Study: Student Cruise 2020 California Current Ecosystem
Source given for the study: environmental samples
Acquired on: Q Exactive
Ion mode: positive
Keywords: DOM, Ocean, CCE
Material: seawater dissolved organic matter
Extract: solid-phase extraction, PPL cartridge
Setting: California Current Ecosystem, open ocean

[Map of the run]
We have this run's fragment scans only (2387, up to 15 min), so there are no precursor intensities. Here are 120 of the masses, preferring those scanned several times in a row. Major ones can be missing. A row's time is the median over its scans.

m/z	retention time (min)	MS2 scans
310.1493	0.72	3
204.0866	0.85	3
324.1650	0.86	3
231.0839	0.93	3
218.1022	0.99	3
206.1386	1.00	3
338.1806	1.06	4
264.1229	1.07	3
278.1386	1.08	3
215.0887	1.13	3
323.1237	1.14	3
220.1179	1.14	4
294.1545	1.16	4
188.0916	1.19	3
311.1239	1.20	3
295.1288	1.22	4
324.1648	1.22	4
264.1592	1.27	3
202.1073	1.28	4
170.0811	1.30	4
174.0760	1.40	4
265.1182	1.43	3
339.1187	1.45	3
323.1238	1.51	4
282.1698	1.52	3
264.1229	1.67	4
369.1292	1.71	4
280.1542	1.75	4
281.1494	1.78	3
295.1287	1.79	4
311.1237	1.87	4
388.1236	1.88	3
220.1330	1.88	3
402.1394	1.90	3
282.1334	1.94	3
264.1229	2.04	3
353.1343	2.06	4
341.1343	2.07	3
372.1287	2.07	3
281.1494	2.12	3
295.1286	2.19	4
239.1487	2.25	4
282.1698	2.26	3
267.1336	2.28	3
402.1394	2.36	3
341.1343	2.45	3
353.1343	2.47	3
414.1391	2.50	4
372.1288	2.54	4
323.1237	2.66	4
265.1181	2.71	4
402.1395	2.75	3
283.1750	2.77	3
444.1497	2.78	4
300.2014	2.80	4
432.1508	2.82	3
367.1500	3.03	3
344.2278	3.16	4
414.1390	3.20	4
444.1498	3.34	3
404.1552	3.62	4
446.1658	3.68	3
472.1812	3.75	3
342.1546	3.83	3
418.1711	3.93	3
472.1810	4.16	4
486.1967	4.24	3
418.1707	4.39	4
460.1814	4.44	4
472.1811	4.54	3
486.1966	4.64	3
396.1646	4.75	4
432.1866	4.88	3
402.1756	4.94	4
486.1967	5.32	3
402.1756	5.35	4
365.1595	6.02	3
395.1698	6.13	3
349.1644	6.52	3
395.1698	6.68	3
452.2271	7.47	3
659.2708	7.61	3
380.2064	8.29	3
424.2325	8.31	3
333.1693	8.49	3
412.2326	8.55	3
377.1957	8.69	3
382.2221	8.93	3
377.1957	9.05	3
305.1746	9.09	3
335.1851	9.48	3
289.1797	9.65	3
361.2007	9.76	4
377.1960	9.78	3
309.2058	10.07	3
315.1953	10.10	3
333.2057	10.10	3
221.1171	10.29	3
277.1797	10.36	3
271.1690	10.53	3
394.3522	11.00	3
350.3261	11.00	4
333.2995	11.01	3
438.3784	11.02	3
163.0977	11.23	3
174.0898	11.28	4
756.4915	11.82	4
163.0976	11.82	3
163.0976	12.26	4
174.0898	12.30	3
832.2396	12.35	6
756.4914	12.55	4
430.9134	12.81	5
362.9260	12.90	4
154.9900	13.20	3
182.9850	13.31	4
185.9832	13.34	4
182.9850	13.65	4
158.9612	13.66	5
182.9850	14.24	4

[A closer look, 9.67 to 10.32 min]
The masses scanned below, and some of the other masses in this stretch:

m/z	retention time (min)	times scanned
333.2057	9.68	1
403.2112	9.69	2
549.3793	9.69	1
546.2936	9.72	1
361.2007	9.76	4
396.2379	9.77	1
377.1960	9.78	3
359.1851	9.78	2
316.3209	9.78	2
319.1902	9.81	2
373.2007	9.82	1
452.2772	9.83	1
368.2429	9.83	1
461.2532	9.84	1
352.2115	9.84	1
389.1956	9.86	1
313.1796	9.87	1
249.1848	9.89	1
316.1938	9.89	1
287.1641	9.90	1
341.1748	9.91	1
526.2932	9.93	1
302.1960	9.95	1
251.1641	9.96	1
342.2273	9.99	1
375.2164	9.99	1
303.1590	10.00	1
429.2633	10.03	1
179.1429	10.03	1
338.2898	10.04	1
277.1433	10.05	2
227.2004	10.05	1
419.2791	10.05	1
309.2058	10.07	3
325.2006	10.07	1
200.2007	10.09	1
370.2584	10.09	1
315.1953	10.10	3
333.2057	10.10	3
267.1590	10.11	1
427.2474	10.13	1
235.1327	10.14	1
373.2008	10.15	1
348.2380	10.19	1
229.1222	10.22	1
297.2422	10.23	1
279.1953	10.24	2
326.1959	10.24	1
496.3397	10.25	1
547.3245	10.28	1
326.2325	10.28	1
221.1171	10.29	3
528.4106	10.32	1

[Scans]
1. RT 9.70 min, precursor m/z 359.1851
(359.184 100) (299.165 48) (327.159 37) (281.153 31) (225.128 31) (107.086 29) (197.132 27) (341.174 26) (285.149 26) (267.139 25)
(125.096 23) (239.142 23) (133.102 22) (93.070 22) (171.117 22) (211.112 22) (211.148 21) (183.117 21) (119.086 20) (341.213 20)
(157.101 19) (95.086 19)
Ion formula C21H27O5+; adduct and structure open.
Annotated peaks: m/z 93.070 C7H9+; m/z 95.086 C7H11+; m/z 107.086 C8H11+; m/z 119.086 C9H11+; m/z 125.096 C8H13O+; m/z 133.102 C10H13+; m/z 157.101 C12H13+; m/z 171.117 C13H15+; m/z 183.117 C14H15+; m/z 197.132 C15H17+; m/z 211.112 C15H15O+; m/z 211.148 C16H19+; m/z 225.128 C16H17O+; m/z 267.139 C18H19O2+ loss of C3H8O3; m/z 281.153 C19H21O2+ loss of C2H6O3; m/z 285.149 C18H21O3+ loss of C3H6O2; m/z 299.165 C19H23O3+ loss of C2H4O2; m/z 327.159 C20H23O4+ loss of CH4O; m/z 359.184 C21H27O5+ precursor

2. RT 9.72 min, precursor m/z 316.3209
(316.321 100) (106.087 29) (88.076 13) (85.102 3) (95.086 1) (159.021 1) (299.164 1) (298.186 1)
Ion formula C19H42NO2+; adduct and structure open.
Annotated peaks: m/z 85.102 C6H13+; m/z 316.321 C19H42NO2+ precursor

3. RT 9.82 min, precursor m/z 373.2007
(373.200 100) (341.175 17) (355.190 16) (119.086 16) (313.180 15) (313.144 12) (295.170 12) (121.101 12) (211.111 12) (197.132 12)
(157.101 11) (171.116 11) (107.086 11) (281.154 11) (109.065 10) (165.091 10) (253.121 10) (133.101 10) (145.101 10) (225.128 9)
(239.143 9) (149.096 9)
Ion formula C22H29O5+; adduct and structure open.
Annotated peaks: m/z 107.086 C8H11+; m/z 109.065 C7H9O+; m/z 119.086 C9H11+; m/z 121.101 C9H13+; m/z 133.101 C10H13+; m/z 145.101 C11H13+; m/z 149.096 C10H13O+; m/z 157.101 C12H13+; m/z 165.091 C10H13O2+; m/z 171.116 C13H15+; m/z 197.132 C15H17+; m/z 211.111 C15H15O+; m/z 225.128 C16H17O+; m/z 239.143 C17H19O+; m/z 281.154 C19H21O2+ loss of C3H8O3; m/z 295.170 C20H23O2+ loss of C2H6O3; m/z 313.144 C19H21O4+ loss of C3H8O; m/z 313.180 C20H25O3+ loss of C2H4O2; m/z 341.175 C21H25O4+ loss of CH4O; m/z 355.190 C22H27O4+ loss of H2O; m/z 373.200 C22H29O5+ precursor

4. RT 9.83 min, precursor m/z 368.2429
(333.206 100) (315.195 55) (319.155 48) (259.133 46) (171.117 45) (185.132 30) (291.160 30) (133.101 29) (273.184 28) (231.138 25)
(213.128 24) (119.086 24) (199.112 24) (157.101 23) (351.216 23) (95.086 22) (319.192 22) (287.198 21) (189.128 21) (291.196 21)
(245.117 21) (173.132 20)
Likely formula C20H30O5 ([M+NH4]+, ion C20H34NO5+).
Annotated peaks: m/z 95.086 C7H11+; m/z 119.086 C9H11+; m/z 133.101 C10H13+; m/z 157.101 C12H13+; m/z 171.117 C13H15+; m/z 173.132 C13H17+; m/z 185.132 C14H17+; m/z 189.128 C13H17O+; m/z 199.112 C14H15O+; m/z 291.160 C17H23O4+; m/z 291.196 C18H27O3+ loss of C2H7NO2; m/z 319.192 C19H27O4+; m/z 333.206 C20H29O4+ loss of H2O + NH3; m/z 351.216 C20H31O5+ loss of NH3

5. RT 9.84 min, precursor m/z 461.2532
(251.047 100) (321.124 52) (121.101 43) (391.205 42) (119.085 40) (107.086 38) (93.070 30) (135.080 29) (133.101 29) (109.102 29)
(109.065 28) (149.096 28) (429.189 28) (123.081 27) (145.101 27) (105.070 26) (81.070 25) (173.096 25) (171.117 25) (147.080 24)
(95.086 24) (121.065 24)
Ion formula C26H37O7+; adduct and structure open.
Annotated peaks: m/z 81.070 C6H9+; m/z 93.070 C7H9+; m/z 95.086 C7H11+; m/z 105.070 C8H9+; m/z 107.086 C8H11+; m/z 109.065 C7H9O+; m/z 109.102 C8H13+; m/z 119.085 C9H11+; m/z 121.065 C8H9O+; m/z 121.101 C9H13+; m/z 123.081 C8H11O+; m/z 133.101 C10H13+; m/z 135.080 C9H11O+; m/z 145.101 C11H13+; m/z 147.080 C10H11O+; m/z 149.096 C10H13O+; m/z 171.117 C13H15+

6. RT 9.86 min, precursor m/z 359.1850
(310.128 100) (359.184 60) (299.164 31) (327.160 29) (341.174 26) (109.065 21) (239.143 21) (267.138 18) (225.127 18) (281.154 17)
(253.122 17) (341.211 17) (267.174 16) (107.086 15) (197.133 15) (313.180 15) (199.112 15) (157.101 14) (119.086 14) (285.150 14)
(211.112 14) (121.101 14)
Ion formula C21H27O5+; adduct and structure open.
Annotated peaks: m/z 107.086 C8H11+; m/z 109.065 C7H9O+; m/z 119.086 C9H11+; m/z 121.101 C9H13+; m/z 157.101 C12H13+; m/z 197.133 C15H17+; m/z 199.112 C14H15O+; m/z 211.112 C15H15O+; m/z 239.143 C17H19O+; m/z 253.122 C17H17O2+; m/z 267.138 C18H19O2+ loss of C3H8O3; m/z 267.174 C19H23O+ loss of C2H4O4; m/z 281.154 C19H21O2+ loss of C2H6O3; m/z 285.150 C18H21O3+ loss of C3H6O2; m/z 299.164 C19H23O3+ loss of C2H4O2; m/z 313.180 C20H25O3+ loss of CH2O2; m/z 327.160 C20H23O4+ loss of CH4O; m/z 341.174 C21H25O4+ loss of H2O; m/z 359.184 C21H27O5+ precursor

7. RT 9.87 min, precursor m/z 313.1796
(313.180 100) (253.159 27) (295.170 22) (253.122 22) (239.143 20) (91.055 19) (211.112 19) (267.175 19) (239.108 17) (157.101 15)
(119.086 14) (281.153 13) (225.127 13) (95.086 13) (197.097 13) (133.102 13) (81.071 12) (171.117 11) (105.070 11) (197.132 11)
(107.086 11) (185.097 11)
Ion formula C20H25O3+; adduct and structure open.
Annotated peaks: m/z 81.071 C6H9+; m/z 91.055 C7H7+; m/z 95.086 C7H11+; m/z 105.070 C8H9+; m/z 107.086 C8H11+; m/z 119.086 C9H11+; m/z 133.102 C10H13+; m/z 157.101 C12H13+; m/z 171.117 C13H15+; m/z 185.097 C13H13O+; m/z 197.097 C14H13O+; m/z 197.132 C15H17+; m/z 211.112 C15H15O+; m/z 225.127 C16H17O+ loss of C4H8O2; m/z 239.108 C16H15O2+ loss of C4H10O; m/z 239.143 C17H19O+ loss of C3H6O2; m/z 253.122 C17H17O2+ loss of C3H8O; m/z 253.159 C18H21O+ loss of C2H4O2; m/z 267.175 C19H23O+ loss of CH2O2; m/z 281.153 C19H21O2+ loss of CH4O; m/z 295.170 C20H23O2+ loss of H2O; m/z 313.180 C20H25O3+ precursor

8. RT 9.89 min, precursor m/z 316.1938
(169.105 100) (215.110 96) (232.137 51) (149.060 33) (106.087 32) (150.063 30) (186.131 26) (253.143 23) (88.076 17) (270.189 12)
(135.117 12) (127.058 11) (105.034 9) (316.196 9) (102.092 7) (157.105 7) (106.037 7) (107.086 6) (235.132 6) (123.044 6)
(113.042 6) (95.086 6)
Likely formula C16H29NO3S ([M+H]+, ion C16H30NO3S+).
Annotated peaks: m/z 88.076 C4H10NO+; m/z 95.086 C7H11+; m/z 102.092 C5H12NO+; m/z 105.034 C7H5O+; m/z 106.087 C4H12NO2+; m/z 107.086 C8H11+; m/z 113.042 C6H9S+; m/z 123.044 C7H7O2+; m/z 127.058 C7H11S+; m/z 135.117 C10H15+; m/z 149.060 C9H9O2+; m/z 157.105 C9H17S+; m/z 169.105 C10H17S+; m/z 186.131 C10H20NS+; m/z 215.110 C11H19O2S+; m/z 232.137 C11H22NO2S+ loss of C5H8O; m/z 270.189 C15H28NOS+ loss of CH2O2; m/z 316.196 C16H30NO3S+ precursor

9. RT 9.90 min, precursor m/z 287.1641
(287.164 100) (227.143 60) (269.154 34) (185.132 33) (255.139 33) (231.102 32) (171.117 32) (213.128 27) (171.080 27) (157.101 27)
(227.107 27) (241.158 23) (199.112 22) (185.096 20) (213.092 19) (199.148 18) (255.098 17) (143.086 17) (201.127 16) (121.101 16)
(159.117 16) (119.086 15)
Ion formula C18H23O3+; adduct and structure open.
Annotated peaks: m/z 119.086 C9H11+; m/z 121.101 C9H13+; m/z 143.086 C11H11+; m/z 157.101 C12H13+; m/z 159.117 C12H15+; m/z 171.080 C12H11O+; m/z 171.117 C13H15+; m/z 185.096 C13H13O+; m/z 185.132 C14H17+; m/z 199.112 C14H15O+ loss of C4H8O2; m/z 199.148 C15H19+ loss of C3H4O3; m/z 201.127 C14H17O+ loss of C4H6O2; m/z 213.092 C14H13O2+ loss of C4H10O; m/z 213.128 C15H17O+ loss of C3H6O2; m/z 227.107 C15H15O2+ loss of C3H8O; m/z 227.143 C16H19O+ loss of C2H4O2; m/z 231.102 C14H15O3+ loss of C4H8; m/z 241.158 C17H21O+ loss of CH2O2; m/z 255.139 C17H19O2+ loss of CH4O; m/z 269.154 C18H21O2+ loss of H2O; m/z 287.164 C18H23O3+ precursor

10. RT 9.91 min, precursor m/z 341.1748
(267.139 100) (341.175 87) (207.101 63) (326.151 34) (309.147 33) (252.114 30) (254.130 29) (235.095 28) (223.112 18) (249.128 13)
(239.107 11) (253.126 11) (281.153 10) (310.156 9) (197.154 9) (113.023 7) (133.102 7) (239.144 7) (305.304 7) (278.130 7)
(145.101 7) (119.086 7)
Ion formula C21H25O4+; adduct and structure open.
Annotated peaks: m/z 113.023 C5H5O3+; m/z 119.086 C9H11+; m/z 133.102 C10H13+; m/z 145.101 C11H13+; m/z 223.112 C16H15O+; m/z 239.107 C16H15O2+; m/z 239.144 C17H19O+; m/z 249.128 C18H17O+ loss of C3H8O3; m/z 252.114 C17H16O2+•; m/z 254.130 C17H18O2+•; m/z 267.139 C18H19O2+ loss of C3H6O2; m/z 281.153 C19H21O2+ loss of C2H4O2; m/z 326.151 C20H22O4+•; m/z 341.175 C21H25O4+ precursor

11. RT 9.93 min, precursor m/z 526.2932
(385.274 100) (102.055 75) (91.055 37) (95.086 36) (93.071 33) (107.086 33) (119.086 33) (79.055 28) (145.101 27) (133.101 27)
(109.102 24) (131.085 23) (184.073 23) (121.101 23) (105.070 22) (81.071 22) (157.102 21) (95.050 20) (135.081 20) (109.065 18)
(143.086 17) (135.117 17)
Ion formula C27H45NO7P+; adduct and structure open. Class: Glycerophospholipids.
Annotated peaks: m/z 79.055 C6H7+; m/z 81.071 C6H9+; m/z 91.055 C7H7+; m/z 93.071 C7H9+; m/z 95.050 C6H7O+; m/z 95.086 C7H11+; m/z 102.055 C4H8NO2+; m/z 105.070 C8H9+; m/z 107.086 C8H11+; m/z 109.065 C7H9O+; m/z 109.102 C8H13+; m/z 119.086 C9H11+; m/z 121.101 C9H13+; m/z 131.085 C10H11+; m/z 133.101 C10H13+; m/z 135.081 C9H11O+; m/z 135.117 C10H15+; m/z 143.086 C11H11+; m/z 145.101 C11H13+; m/z 157.102 C12H13+; m/z 184.073 C5H15NO4P+; m/z 385.274 C25H37O3+

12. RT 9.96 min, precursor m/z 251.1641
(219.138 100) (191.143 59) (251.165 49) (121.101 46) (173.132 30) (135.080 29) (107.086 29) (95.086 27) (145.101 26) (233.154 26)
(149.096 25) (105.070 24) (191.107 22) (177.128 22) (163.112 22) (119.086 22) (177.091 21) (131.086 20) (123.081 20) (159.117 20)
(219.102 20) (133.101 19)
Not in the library, but it fragments like Methyl jasmonate (CCC=CCC1C(=O)CCC1CC(=O)OC) offset by +26.0157 = +C2H2. So [M+H]+ of C15H22O3. The scaffold is a hypothesis.
Annotated peaks: m/z 95.086 C7H11+; m/z 105.070 C8H9+; m/z 107.086 C8H11+; m/z 119.086 C9H11+; m/z 121.101 C9H13+; m/z 123.081 C8H11O+; m/z 131.086 C10H11+; m/z 133.101 C10H13+; m/z 135.080 C9H11O+; m/z 145.101 C11H13+; m/z 149.096 C10H13O+; m/z 159.117 C12H15+ loss of C3H8O3; m/z 173.132 C13H17+ loss of C2H6O3; m/z 177.091 C11H13O2+ loss of C4H10O; m/z 177.128 C12H17O+ loss of C3H6O2; m/z 191.107 C12H15O2+ loss of C3H8O; m/z 191.143 C13H19O+ loss of C2H4O2; m/z 219.138 C14H19O2+ loss of CH4O; m/z 233.154 C15H21O2+ loss of H2O; m/z 251.165 C15H23O3+ precursor

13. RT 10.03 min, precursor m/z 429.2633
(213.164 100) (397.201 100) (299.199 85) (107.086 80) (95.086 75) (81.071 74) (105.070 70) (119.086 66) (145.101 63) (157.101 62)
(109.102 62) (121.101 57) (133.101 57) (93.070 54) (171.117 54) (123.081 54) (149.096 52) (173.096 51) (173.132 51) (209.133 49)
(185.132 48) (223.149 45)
Ion formula C26H37O5+; adduct and structure open.
Annotated peaks: m/z 81.071 C6H9+; m/z 93.070 C7H9+; m/z 95.086 C7H11+; m/z 105.070 C8H9+; m/z 107.086 C8H11+; m/z 109.102 C8H13+; m/z 119.086 C9H11+; m/z 121.101 C9H13+; m/z 123.081 C8H11O+; m/z 133.101 C10H13+; m/z 145.101 C11H13+; m/z 149.096 C10H13O+; m/z 157.101 C12H13+; m/z 171.117 C13H15+; m/z 173.132 C13H17+; m/z 185.132 C14H17+; m/z 209.133 C16H17+; m/z 213.164 C16H21+; m/z 223.149 C17H19+

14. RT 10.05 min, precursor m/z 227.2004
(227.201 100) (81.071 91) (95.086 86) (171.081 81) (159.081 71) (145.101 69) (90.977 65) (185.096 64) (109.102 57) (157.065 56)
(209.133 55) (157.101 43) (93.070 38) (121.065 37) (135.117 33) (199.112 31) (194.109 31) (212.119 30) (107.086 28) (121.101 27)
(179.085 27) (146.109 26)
Ion formula C14H27O2+; adduct and structure open.

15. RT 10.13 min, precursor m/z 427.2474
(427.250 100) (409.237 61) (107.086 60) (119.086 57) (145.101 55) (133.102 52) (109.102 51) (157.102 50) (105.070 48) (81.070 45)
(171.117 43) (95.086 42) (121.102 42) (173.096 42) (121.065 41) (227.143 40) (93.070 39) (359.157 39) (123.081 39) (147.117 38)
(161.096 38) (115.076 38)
Ion formula C26H35O5+; adduct and structure open.
Annotated peaks: m/z 81.070 C6H9+; m/z 93.070 C7H9+; m/z 95.086 C7H11+; m/z 105.070 C8H9+; m/z 107.086 C8H11+; m/z 109.102 C8H13+; m/z 115.076 C6H11O2+; m/z 119.086 C9H11+; m/z 121.065 C8H9O+; m/z 121.102 C9H13+; m/z 123.081 C8H11O+; m/z 133.102 C10H13+; m/z 145.101 C11H13+; m/z 147.117 C11H15+; m/z 157.102 C12H13+; m/z 161.096 C11H13O+; m/z 171.117 C13H15+; m/z 227.143 C16H19O+; m/z 409.237 C26H33O4+ loss of H2O; m/z 427.250 C26H35O5+ precursor

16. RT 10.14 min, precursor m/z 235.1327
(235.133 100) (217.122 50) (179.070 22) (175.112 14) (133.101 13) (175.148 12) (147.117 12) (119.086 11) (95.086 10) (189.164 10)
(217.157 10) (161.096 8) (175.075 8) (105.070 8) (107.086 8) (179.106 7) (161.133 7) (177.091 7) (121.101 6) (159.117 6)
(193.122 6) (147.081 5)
Likely formula C14H18O3 ([M+H]+, ion C14H19O3+).
Annotated peaks: m/z 95.086 C7H11+; m/z 105.070 C8H9+; m/z 107.086 C8H11+; m/z 119.086 C9H11+; m/z 121.101 C9H13+; m/z 133.101 C10H13+; m/z 147.081 C10H11O+ loss of C4H8O2; m/z 147.117 C11H15+ loss of C3H4O3; m/z 159.117 C12H15+ loss of C2H4O3; m/z 161.096 C11H13O+ loss of C3H6O2; m/z 161.133 C12H17+ loss of C2H2O3; m/z 175.075 C11H11O2+ loss of C3H8O; m/z 175.112 C12H15O+ loss of C2H4O2; m/z 177.091 C11H13O2+ loss of C3H6O; m/z 179.070 C10H11O3+ loss of C4H8; m/z 179.106 C11H15O2+ loss of C3H4O; m/z 193.122 C12H17O2+ loss of C2H2O; m/z 217.122 C14H17O2+ loss of H2O; m/z 235.133 C14H19O3+ precursor

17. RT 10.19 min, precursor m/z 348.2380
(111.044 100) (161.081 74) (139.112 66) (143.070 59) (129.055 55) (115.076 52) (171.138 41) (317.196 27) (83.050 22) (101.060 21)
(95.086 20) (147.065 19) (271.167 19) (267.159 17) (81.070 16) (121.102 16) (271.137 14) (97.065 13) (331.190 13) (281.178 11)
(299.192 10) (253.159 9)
Likely formula C17H30O6 ([M+NH4]+, ion C17H34NO6+). Class: Fatty Acyls.
Annotated peaks: m/z 81.070 C6H9+; m/z 83.050 C5H7O+; m/z 95.086 C7H11+; m/z 97.065 C6H9O+; m/z 101.060 C5H9O2+; m/z 111.044 C6H7O2+; m/z 115.076 C6H11O2+; m/z 121.102 C9H13+; m/z 129.055 C6H9O3+; m/z 139.112 C9H15O+; m/z 143.070 C7H11O3+; m/z 147.065 C6H11O4+; m/z 161.081 C7H13O4+; m/z 171.138 C10H19O2+; m/z 317.196 C16H29O6+ loss of CH5N

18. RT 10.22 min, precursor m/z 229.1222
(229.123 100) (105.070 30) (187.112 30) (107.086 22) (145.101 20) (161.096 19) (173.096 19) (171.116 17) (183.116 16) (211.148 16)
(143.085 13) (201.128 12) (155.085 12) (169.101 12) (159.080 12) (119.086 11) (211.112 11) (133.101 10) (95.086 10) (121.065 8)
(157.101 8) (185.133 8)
Ion formula C15H17O2+; adduct and structure open.
Annotated peaks: m/z 95.086 C7H11+; m/z 105.070 C8H9+; m/z 107.086 C8H11+; m/z 119.086 C9H11+; m/z 121.065 C8H9O+; m/z 133.101 C10H13+ loss of C5H4O2; m/z 143.085 C11H11+ loss of C4H6O2; m/z 145.101 C11H13+ loss of C4H4O2; m/z 155.085 C12H11+ loss of C3H6O2; m/z 157.101 C12H13+ loss of C3H4O2; m/z 159.080 C11H11O+ loss of C4H6O; m/z 161.096 C11H13O+ loss of C4H4O; m/z 169.101 C13H13+ loss of C2H4O2; m/z 171.116 C13H15+ loss of C2H2O2; m/z 183.116 C14H15+ loss of CH2O2; m/z 185.133 C14H17+ loss of CO2; m/z 187.112 C13H15O+ loss of C2H2O; m/z 201.128 C14H17O+ loss of CO; m/z 211.112 C15H15O+ loss of H2O; m/z 229.123 C15H17O2+ precursor

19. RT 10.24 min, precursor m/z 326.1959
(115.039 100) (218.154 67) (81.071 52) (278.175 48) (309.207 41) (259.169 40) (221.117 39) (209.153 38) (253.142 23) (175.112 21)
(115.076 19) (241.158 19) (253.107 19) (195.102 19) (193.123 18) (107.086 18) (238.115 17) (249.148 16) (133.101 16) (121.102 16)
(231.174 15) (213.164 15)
Ion formula C17H28NO5+; adduct and structure open.
Annotated peaks: m/z 81.071 C6H9+; m/z 107.086 C8H11+; m/z 115.039 C5H7O3+; m/z 115.076 C6H11O2+; m/z 121.102 C9H13+; m/z 133.101 C10H13+; m/z 175.112 C12H15O+; m/z 193.123 C12H17O2+; m/z 195.102 C11H15O3+; m/z 209.153 C13H21O2+; m/z 213.164 C16H21+; m/z 218.154 C14H20NO+; m/z 221.117 C13H17O3+; m/z 249.148 C15H21O3+ loss of C2H7NO2; m/z 253.107 C13H17O5+ loss of C4H11N; m/z 278.175 C16H24NO3+ loss of CH4O2

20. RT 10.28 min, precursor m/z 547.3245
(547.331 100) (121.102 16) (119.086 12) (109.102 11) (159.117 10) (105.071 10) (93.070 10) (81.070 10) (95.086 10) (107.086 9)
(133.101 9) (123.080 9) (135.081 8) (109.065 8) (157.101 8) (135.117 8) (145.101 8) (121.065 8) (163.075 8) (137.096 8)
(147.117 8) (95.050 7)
Ion formula probably C31H47O8+.
Annotated peaks: m/z 81.070 C6H9+; m/z 93.070 C7H9+; m/z 95.050 C6H7O+; m/z 95.086 C7H11+; m/z 105.071 C8H9+; m/z 107.086 C8H11+; m/z 109.065 C7H9O+; m/z 109.102 C8H13+; m/z 119.086 C9H11+; m/z 121.065 C8H9O+; m/z 121.102 C9H13+; m/z 123.080 C8H11O+; m/z 133.101 C10H13+; m/z 135.081 C9H11O+; m/z 135.117 C10H15+; m/z 137.096 C9H13O+; m/z 145.101 C11H13+; m/z 147.117 C11H15+; m/z 157.101 C12H13+; m/z 159.117 C12H15+; m/z 163.075 C10H11O2+; m/z 547.331 C31H47O8+ precursor

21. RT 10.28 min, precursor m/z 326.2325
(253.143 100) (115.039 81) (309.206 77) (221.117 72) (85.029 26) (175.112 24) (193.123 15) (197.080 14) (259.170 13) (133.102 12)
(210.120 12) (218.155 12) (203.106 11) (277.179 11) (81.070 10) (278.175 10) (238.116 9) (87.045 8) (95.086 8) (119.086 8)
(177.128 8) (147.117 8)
Ion formula probably C18H32NO4+.
Annotated peaks: m/z 81.070 C6H9+; m/z 85.029 C4H5O2+; m/z 87.045 C4H7O2+; m/z 95.086 C7H11+; m/z 115.039 C5H7O3+; m/z 119.086 C9H11+; m/z 133.102 C10H13+; m/z 147.117 C11H15+; m/z 175.112 C12H15O+; m/z 177.128 C12H17O+; m/z 193.123 C12H17O2+; m/z 197.080 C10H13O4+; m/z 253.143 C14H21O4+ loss of C4H11N; m/z 259.170 C17H23O2+; m/z 277.179 C17H25O3+; m/z 278.175 C16H24NO3+; m/z 309.206 C18H29O4+ loss of NH3

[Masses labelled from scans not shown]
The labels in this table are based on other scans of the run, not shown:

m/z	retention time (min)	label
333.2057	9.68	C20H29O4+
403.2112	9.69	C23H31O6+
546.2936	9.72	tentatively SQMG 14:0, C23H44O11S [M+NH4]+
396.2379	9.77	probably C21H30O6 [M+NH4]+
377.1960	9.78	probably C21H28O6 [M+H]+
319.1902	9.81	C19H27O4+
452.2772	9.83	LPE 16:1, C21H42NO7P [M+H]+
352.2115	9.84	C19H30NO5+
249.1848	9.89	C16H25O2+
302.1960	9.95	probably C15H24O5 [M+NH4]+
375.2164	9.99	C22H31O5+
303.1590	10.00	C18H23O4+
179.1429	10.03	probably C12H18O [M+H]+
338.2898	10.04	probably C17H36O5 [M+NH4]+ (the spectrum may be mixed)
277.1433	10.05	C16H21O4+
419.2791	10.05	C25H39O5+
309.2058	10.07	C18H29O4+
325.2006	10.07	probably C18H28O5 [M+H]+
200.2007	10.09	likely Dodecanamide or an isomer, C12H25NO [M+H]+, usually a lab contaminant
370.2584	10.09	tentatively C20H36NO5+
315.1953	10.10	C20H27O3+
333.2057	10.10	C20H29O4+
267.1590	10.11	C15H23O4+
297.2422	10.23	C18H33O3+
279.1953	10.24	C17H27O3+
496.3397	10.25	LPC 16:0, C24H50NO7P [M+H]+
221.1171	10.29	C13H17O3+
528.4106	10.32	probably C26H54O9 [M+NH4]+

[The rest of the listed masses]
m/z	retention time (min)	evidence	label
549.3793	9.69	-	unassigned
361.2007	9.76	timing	probably [M+H-H2O]+ of the molecule that gives 396.2379 (C21H30O6)
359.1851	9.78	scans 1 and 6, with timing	probably [M+H-H2O]+ of the molecule that gives 377.1960 (C21H28O6)
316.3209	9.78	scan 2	C19H42NO2+
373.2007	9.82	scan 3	C22H29O5+
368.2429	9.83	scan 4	probably C20H30O5 [M+NH4]+
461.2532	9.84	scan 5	C26H37O7+
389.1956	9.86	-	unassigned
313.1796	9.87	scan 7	C20H25O3+
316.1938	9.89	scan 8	probably C16H29NO3S [M+H]+
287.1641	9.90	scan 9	C18H23O3+
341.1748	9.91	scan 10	C21H25O4+
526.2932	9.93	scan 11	C27H45NO7P+
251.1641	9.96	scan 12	probably C15H22O3 [M+H]+
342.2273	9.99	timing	probably [M+NH4]+ of the molecule that gives 325.2006 (C18H28O5)
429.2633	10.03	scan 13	C26H37O5+
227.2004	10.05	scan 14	probably C14H27O2+
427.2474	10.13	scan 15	C26H35O5+
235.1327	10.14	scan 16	probably C14H18O3 [M+H]+
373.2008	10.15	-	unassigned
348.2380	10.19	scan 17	probably C17H30O6 [M+NH4]+
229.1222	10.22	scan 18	C15H17O2+
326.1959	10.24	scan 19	C17H28NO5+
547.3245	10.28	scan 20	tentatively C31H47O8+
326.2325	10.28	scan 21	tentatively C18H32NO4+

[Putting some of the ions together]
- At 9.77 min, 2 masses probably come from one molecule, C21H30O6: 396.2379 [M+NH4]+ and 361.2007 [M+H-H2O]+.
- At 9.78 min, 2 masses probably come from one molecule, C21H28O6: 377.1960 [M+H]+ and 359.1851 [M+H-H2O]+.
- At 10.07 min, 2 masses probably come from one molecule, C18H28O5: 325.2006 [M+H]+ and 342.2273 [M+NH4]+.